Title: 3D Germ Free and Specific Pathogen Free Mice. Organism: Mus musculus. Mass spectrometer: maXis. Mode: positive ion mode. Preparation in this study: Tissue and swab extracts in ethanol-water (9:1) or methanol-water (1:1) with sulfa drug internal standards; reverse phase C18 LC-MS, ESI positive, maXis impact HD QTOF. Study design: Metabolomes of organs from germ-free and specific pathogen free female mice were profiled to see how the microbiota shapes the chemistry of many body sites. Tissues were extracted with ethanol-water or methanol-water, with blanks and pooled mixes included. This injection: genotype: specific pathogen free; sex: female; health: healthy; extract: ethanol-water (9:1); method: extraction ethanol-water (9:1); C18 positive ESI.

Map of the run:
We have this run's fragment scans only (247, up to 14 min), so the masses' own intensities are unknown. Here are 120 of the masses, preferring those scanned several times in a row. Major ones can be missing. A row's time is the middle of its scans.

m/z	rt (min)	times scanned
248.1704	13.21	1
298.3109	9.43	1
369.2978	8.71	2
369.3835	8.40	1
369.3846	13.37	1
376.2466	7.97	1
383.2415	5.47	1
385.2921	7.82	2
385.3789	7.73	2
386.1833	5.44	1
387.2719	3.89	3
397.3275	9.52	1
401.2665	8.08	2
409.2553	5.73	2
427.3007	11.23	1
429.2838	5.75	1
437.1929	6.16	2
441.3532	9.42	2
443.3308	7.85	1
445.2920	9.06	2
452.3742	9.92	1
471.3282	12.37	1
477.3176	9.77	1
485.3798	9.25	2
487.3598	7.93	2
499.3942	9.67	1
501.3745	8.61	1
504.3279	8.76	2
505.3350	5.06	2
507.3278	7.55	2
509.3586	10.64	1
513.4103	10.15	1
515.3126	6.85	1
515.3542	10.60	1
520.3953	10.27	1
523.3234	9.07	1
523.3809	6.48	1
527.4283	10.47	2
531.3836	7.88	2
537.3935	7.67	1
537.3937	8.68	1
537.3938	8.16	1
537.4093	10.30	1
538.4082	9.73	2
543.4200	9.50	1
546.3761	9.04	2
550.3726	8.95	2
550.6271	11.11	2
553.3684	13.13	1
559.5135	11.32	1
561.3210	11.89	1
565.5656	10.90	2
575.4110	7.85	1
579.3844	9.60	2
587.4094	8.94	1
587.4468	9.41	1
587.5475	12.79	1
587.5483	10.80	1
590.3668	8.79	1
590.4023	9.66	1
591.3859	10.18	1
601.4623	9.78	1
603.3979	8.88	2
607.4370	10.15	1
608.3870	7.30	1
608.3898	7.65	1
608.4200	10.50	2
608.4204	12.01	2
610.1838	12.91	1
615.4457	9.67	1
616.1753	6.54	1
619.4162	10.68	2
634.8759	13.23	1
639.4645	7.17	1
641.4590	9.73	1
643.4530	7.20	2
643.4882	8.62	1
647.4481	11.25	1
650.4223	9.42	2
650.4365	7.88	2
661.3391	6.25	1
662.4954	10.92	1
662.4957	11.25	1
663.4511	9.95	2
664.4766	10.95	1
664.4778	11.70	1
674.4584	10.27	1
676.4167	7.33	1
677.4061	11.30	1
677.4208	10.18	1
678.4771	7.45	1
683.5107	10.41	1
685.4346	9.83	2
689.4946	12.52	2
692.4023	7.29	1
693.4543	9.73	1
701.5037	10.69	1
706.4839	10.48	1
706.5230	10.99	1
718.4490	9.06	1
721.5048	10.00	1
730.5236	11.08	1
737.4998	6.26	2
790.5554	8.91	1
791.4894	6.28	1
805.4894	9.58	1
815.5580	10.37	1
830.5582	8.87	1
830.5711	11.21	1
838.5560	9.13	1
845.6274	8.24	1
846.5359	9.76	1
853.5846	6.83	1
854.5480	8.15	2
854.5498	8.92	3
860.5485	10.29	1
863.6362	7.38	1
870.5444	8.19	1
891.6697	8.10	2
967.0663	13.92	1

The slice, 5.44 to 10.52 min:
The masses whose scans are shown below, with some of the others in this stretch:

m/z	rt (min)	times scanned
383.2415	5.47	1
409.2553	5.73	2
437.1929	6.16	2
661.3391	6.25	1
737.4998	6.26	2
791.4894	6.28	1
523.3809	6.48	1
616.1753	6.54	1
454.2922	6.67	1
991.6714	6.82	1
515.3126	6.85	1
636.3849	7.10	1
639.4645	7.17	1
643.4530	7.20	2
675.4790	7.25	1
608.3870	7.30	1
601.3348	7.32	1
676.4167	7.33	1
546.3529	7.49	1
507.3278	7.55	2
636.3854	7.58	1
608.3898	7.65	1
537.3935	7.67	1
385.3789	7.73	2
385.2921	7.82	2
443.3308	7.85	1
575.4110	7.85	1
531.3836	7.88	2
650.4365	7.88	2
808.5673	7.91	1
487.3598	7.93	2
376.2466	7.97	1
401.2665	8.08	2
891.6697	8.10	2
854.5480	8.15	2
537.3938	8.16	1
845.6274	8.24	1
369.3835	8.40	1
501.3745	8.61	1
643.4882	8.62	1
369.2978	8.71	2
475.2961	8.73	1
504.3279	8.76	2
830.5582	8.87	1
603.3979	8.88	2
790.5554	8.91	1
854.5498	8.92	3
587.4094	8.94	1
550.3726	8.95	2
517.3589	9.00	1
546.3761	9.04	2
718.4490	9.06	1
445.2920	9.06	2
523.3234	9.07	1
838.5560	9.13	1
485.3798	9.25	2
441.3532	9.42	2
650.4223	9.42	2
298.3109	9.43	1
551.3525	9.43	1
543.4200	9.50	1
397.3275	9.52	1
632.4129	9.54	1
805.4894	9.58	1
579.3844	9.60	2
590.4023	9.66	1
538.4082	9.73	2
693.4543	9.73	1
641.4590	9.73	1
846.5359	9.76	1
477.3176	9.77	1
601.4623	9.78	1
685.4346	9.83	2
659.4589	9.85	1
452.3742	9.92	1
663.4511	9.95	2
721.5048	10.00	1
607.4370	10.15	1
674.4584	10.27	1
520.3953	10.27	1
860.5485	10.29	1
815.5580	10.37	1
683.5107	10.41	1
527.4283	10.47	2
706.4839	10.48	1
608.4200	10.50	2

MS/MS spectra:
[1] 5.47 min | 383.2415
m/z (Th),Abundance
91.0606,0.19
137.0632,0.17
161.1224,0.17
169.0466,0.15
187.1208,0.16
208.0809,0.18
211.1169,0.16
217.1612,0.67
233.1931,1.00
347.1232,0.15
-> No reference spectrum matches. No formula scored well.

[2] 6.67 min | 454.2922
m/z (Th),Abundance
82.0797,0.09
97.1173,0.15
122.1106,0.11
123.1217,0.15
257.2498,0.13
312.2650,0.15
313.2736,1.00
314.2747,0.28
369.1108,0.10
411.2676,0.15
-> LPE 16:0, C21H44NO7P, [M+H]+; lysophosphatidylethanolamine by its class-specific fragments. Branching and the place of the chain on the backbone are not determined.
Assigned peaks:
313.2736: C19H37O3+

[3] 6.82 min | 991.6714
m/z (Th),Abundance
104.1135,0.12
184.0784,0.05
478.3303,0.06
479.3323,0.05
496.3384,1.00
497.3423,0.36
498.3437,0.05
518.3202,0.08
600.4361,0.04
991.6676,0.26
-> Ion formula C48H101N2O14P2+; adduct and structure open. (p = 0.97). Likely class: Glycerophospholipids.
Assigned peaks:
496.3384: C24H51NO7P+
991.6676: C48H101N2O14P2+ precursor

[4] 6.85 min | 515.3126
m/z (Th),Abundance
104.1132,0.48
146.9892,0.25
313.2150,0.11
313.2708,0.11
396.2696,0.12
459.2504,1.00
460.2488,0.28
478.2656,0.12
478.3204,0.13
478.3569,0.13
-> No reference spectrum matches. No formula scored well. Mass differences fit C4H8 to 459.2504.

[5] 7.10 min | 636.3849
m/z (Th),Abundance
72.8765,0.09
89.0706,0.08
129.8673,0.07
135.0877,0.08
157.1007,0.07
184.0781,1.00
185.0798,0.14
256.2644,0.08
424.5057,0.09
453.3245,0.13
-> Tentative composition C31H59NO10P+. A better scan would help confirm this. Much of the strong signal is not assigned to this ion.

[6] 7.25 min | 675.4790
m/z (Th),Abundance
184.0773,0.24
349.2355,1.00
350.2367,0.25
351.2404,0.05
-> Tentative composition C38H68NaO8+. (p = 0.64)

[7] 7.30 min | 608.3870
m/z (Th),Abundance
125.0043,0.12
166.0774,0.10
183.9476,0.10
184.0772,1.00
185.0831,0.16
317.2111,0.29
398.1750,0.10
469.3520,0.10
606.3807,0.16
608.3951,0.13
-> Tentative composition C30H59NO9P+. A better scan would help confirm this.

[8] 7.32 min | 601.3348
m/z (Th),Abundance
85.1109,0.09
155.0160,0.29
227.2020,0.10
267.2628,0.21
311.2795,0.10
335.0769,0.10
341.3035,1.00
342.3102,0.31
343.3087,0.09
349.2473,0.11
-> Tentative composition C27H54O12P+. Another ion of the same compound would help confirm this.

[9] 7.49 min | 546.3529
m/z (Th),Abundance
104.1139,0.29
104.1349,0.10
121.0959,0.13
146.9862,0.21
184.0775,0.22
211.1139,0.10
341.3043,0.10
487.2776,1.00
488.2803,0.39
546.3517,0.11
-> A weak lead: LPC 18:0 or its isomer PC O-18:0, C26H54NO7P, [M+Na]+.

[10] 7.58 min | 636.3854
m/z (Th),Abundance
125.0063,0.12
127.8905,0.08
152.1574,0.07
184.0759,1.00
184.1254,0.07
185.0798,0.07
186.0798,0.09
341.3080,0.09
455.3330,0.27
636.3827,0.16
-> Tentative composition C31H59NO10P+.
Assigned peaks:
184.0759: C12H10NO+
636.3827: C31H59NO10P+ precursor

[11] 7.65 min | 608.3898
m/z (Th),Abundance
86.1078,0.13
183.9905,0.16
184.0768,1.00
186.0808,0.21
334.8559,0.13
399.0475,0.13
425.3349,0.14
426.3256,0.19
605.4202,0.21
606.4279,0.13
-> Tentative composition C30H59NO9P+. A better scan would help confirm this.

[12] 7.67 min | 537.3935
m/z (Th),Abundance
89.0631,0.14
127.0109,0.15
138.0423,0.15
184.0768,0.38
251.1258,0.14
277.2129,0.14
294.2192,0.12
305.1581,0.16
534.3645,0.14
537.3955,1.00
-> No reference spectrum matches. No formula scored well.

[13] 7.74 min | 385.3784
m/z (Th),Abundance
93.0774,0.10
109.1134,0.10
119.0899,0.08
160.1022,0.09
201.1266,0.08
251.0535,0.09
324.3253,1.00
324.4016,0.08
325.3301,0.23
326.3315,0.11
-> Tentative composition C23H49N2O2+. (p = 0.56).
Assigned peaks:
324.3253: C21H42NO+ loss of C2H7NO

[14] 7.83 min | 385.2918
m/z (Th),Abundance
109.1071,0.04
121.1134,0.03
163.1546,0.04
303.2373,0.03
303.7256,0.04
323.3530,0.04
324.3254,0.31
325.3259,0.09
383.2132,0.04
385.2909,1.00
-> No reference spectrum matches. No formula scored well. Low-mass fragments fit 163.1546 C6H19N4O+.

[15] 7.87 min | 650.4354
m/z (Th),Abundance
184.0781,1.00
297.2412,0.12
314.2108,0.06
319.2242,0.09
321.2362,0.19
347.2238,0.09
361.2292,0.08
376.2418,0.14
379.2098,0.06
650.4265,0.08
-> Tentative composition C33H65NO9P+. A better scan would help confirm this. Much of the strong signal is not assigned to this ion.

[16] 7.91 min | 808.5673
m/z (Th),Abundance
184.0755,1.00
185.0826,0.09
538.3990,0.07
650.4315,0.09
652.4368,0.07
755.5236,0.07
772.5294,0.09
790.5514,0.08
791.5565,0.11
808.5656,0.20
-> C42H83NO11P+; most likely C42H82NO11P as [M+H]+. No structure assigned. (p = 0.83). Likely class: Glycerophospholipids.
Assigned peaks:
184.0755: C12H10NO+
755.5236: C42H76O9P+ loss of 2 H2O + NH3
808.5656: C42H83NO11P+ precursor
Structure candidates, most likely first:
CCCCCCCCCCCCCCCC(=O)OCC(COP(=O)([O-])OCC[N+](C)(C)C)OC(=O)CCCCCCCC1OOC(CCCCCCCC)O1 as [M+H]+ (38%)
CCCCCCCCCCCCCCCC(=O)OCC(COP(=O)(O)OCC[N+](C)(C)C)OC(=O)CCCCCCCC1OOOC1CCCCCCCC as [M]+ (5%)
not listed (57%)

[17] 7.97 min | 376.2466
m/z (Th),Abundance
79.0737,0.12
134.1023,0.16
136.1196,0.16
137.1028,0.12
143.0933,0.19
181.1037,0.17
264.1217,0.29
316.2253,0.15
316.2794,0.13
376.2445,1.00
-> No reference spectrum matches. No formula scored well. Mass differences fit C2H4O2 to 316.2253.

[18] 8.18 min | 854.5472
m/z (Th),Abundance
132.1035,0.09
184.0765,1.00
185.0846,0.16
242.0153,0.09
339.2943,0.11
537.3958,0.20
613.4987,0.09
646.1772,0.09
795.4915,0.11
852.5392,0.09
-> Tentative composition C46H81NO11P+. A better scan would help confirm this. (p = 0.60).
Assigned peaks:
184.0765: C12H10NO+
185.0846: C12H11NO+•
537.3958: C35H53O4+

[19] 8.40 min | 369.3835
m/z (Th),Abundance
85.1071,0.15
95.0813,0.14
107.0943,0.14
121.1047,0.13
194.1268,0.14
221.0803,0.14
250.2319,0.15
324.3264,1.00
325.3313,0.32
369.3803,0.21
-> Tentative composition C23H49N2O+.

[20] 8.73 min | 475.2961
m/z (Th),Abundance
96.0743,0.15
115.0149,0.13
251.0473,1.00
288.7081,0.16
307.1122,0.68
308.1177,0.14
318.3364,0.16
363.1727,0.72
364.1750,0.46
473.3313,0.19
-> C28H44O4P+; most likely C28H43O4P as [M+H]+. No structure assigned.

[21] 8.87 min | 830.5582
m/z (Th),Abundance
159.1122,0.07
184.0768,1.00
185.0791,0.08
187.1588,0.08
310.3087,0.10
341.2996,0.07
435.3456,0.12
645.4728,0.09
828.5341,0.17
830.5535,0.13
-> Tentative composition C44H81NO11P+. A better scan would help confirm this. (p = 0.81).
Assigned peaks:
184.0768: C12H10NO+
310.3087: C20H40NO+
435.3456: C27H47O4+
830.5535: C44H81NO11P+ precursor

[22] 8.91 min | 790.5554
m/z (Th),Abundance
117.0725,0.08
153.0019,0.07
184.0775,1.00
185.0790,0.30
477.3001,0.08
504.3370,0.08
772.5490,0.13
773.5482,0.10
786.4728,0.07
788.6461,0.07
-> Tentative composition C42H81NO10P+. Much of the strong signal is not assigned to this ion.

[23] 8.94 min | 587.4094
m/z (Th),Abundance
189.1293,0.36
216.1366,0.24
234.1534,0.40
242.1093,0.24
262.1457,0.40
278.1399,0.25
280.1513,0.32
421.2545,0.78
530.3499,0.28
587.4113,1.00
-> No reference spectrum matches. No formula scored well.

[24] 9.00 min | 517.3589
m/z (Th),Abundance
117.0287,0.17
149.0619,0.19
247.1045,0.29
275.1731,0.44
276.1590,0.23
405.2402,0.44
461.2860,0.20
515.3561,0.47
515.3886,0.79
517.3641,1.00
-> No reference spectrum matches. No formula scored well.

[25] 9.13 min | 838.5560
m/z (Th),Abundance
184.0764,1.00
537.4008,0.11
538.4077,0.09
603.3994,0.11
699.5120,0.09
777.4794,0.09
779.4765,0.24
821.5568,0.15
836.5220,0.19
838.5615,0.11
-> C46H81NO10P+; most likely C46H80NO10P as [M+H]+. No structure assigned. (p = 0.75). Likely class: Glycerophospholipids.
Assigned peaks:
184.0764: C12H10NO+
603.3994: C32H60O8P+
699.5120: C43H72O5P+
821.5568: C46H80NO9P+•
838.5615: C46H81NO10P+ precursor

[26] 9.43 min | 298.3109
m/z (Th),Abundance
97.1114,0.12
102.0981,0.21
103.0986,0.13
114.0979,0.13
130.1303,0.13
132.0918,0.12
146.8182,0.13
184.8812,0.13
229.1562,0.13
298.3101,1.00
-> Tentative composition C19H40NO+. A better scan would help confirm this. Much of the strong signal is not assigned to this ion.

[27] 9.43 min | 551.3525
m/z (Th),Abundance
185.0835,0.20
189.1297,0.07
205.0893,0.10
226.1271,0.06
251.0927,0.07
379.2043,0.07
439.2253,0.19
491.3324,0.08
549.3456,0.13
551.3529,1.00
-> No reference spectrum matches. No formula scored well. Mass differences fit C2H4O2 to 491.3324.

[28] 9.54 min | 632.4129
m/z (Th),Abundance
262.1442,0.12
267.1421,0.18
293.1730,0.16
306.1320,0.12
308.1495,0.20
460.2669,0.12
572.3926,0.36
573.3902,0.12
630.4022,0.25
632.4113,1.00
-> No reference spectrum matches. No formula scored well. Mass differences fit C2H4O2 to 572.3926.

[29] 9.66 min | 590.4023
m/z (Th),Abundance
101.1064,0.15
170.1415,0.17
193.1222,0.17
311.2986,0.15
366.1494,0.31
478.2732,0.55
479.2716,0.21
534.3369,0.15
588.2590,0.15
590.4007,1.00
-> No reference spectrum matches. No formula scored well. Low-mass fragments fit 101.1064 C5H13N2+.

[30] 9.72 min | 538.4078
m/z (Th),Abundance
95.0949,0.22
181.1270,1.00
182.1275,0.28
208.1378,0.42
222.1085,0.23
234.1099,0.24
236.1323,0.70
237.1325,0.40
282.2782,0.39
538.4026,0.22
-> Tentative composition C31H56NO6+. A better scan would help confirm this.

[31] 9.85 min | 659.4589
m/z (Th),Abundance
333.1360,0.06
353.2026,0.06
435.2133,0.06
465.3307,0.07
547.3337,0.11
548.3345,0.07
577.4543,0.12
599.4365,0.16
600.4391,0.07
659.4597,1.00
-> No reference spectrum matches. No formula scored well. Mass differences fit C2H4O2 to 599.4365.

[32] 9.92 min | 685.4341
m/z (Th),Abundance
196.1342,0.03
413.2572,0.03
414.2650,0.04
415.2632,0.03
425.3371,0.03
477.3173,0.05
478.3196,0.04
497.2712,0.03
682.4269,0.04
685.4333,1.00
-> Tentative composition C42H63NaO4P+. Another ion of the same compound would help confirm this.

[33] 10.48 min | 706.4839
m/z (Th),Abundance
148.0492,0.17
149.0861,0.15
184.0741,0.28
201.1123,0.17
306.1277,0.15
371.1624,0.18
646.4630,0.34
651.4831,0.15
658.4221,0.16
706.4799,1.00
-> ether phosphatidylcholine; PC O-32:7; C40H68NO7P; [M+H]+. Sum composition; the individual chains are not resolved.
Assigned peaks:
184.0741: C5H15NO4P+
201.1123: C10H17O4+
306.1277: C23H16N+
646.4630: C38H65NO5P+ loss of C2H4O2
658.4221: C38H61NO6P+
706.4799: C40H69NO7P+ precursor

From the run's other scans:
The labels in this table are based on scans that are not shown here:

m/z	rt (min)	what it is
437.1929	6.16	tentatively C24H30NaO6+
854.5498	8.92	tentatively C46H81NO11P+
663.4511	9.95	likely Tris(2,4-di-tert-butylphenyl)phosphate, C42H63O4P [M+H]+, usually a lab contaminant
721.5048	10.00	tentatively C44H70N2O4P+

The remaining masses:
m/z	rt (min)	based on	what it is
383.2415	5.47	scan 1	unassigned
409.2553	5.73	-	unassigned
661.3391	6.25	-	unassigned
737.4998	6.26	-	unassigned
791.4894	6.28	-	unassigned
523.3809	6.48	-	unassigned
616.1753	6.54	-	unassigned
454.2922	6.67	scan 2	LPE 16:0, C21H44NO7P [M+H]+
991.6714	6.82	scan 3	C48H101N2O14P2+
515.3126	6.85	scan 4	unassigned
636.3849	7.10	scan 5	tentatively C31H59NO10P+ (the spectrum may be mixed)
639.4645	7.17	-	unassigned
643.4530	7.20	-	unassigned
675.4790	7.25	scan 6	tentatively C38H68NaO8+
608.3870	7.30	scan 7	tentatively C30H59NO9P+
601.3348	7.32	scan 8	tentatively C27H54O12P+
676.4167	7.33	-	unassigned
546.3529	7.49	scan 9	tentatively LPC 18:0 or its isomer PC O-18:0, C26H54NO7P [M+Na]+
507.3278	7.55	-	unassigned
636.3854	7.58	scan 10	tentatively C31H59NO10P+
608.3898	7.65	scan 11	tentatively C30H59NO9P+
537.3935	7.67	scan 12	unassigned
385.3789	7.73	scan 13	tentatively C23H49N2O2+
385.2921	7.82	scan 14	unassigned
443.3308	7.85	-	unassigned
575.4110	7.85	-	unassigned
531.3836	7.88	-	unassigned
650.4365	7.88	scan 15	tentatively C33H65NO9P+ (the spectrum may be mixed)
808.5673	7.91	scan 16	probably C42H82NO11P [M+H]+
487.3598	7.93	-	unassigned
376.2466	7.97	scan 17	unassigned
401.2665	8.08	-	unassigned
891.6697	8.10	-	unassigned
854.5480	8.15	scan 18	tentatively C46H81NO11P+
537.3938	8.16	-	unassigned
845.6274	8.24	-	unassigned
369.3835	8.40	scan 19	tentatively C23H49N2O+
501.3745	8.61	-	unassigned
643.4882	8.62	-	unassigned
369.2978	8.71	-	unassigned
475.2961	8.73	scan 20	probably C28H43O4P [M+H]+
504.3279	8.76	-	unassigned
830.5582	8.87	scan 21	tentatively C44H81NO11P+
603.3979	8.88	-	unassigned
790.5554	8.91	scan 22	tentatively C42H81NO10P+ (the spectrum may be mixed)
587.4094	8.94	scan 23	unassigned
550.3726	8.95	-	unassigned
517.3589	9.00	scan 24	unassigned
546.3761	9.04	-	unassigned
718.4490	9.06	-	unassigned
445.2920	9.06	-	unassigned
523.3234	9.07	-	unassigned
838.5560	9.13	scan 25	probably C46H80NO10P [M+H]+
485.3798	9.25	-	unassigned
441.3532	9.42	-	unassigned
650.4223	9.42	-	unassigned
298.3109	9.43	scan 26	tentatively C19H40NO+ (the spectrum may be mixed)
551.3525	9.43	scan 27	unassigned
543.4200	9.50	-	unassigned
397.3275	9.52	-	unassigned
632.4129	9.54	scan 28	unassigned
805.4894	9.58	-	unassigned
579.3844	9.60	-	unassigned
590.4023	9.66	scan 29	unassigned
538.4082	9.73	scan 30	tentatively C31H56NO6+
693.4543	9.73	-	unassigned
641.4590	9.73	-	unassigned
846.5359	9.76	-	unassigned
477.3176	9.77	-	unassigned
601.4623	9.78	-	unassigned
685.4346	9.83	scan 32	tentatively C42H63NaO4P+
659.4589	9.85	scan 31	unassigned
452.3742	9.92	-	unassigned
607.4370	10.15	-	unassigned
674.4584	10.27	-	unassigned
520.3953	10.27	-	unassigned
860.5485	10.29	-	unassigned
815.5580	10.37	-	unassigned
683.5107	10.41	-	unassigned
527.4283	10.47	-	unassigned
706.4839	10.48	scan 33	PC O-32:7, C40H68NO7P [M+H]+
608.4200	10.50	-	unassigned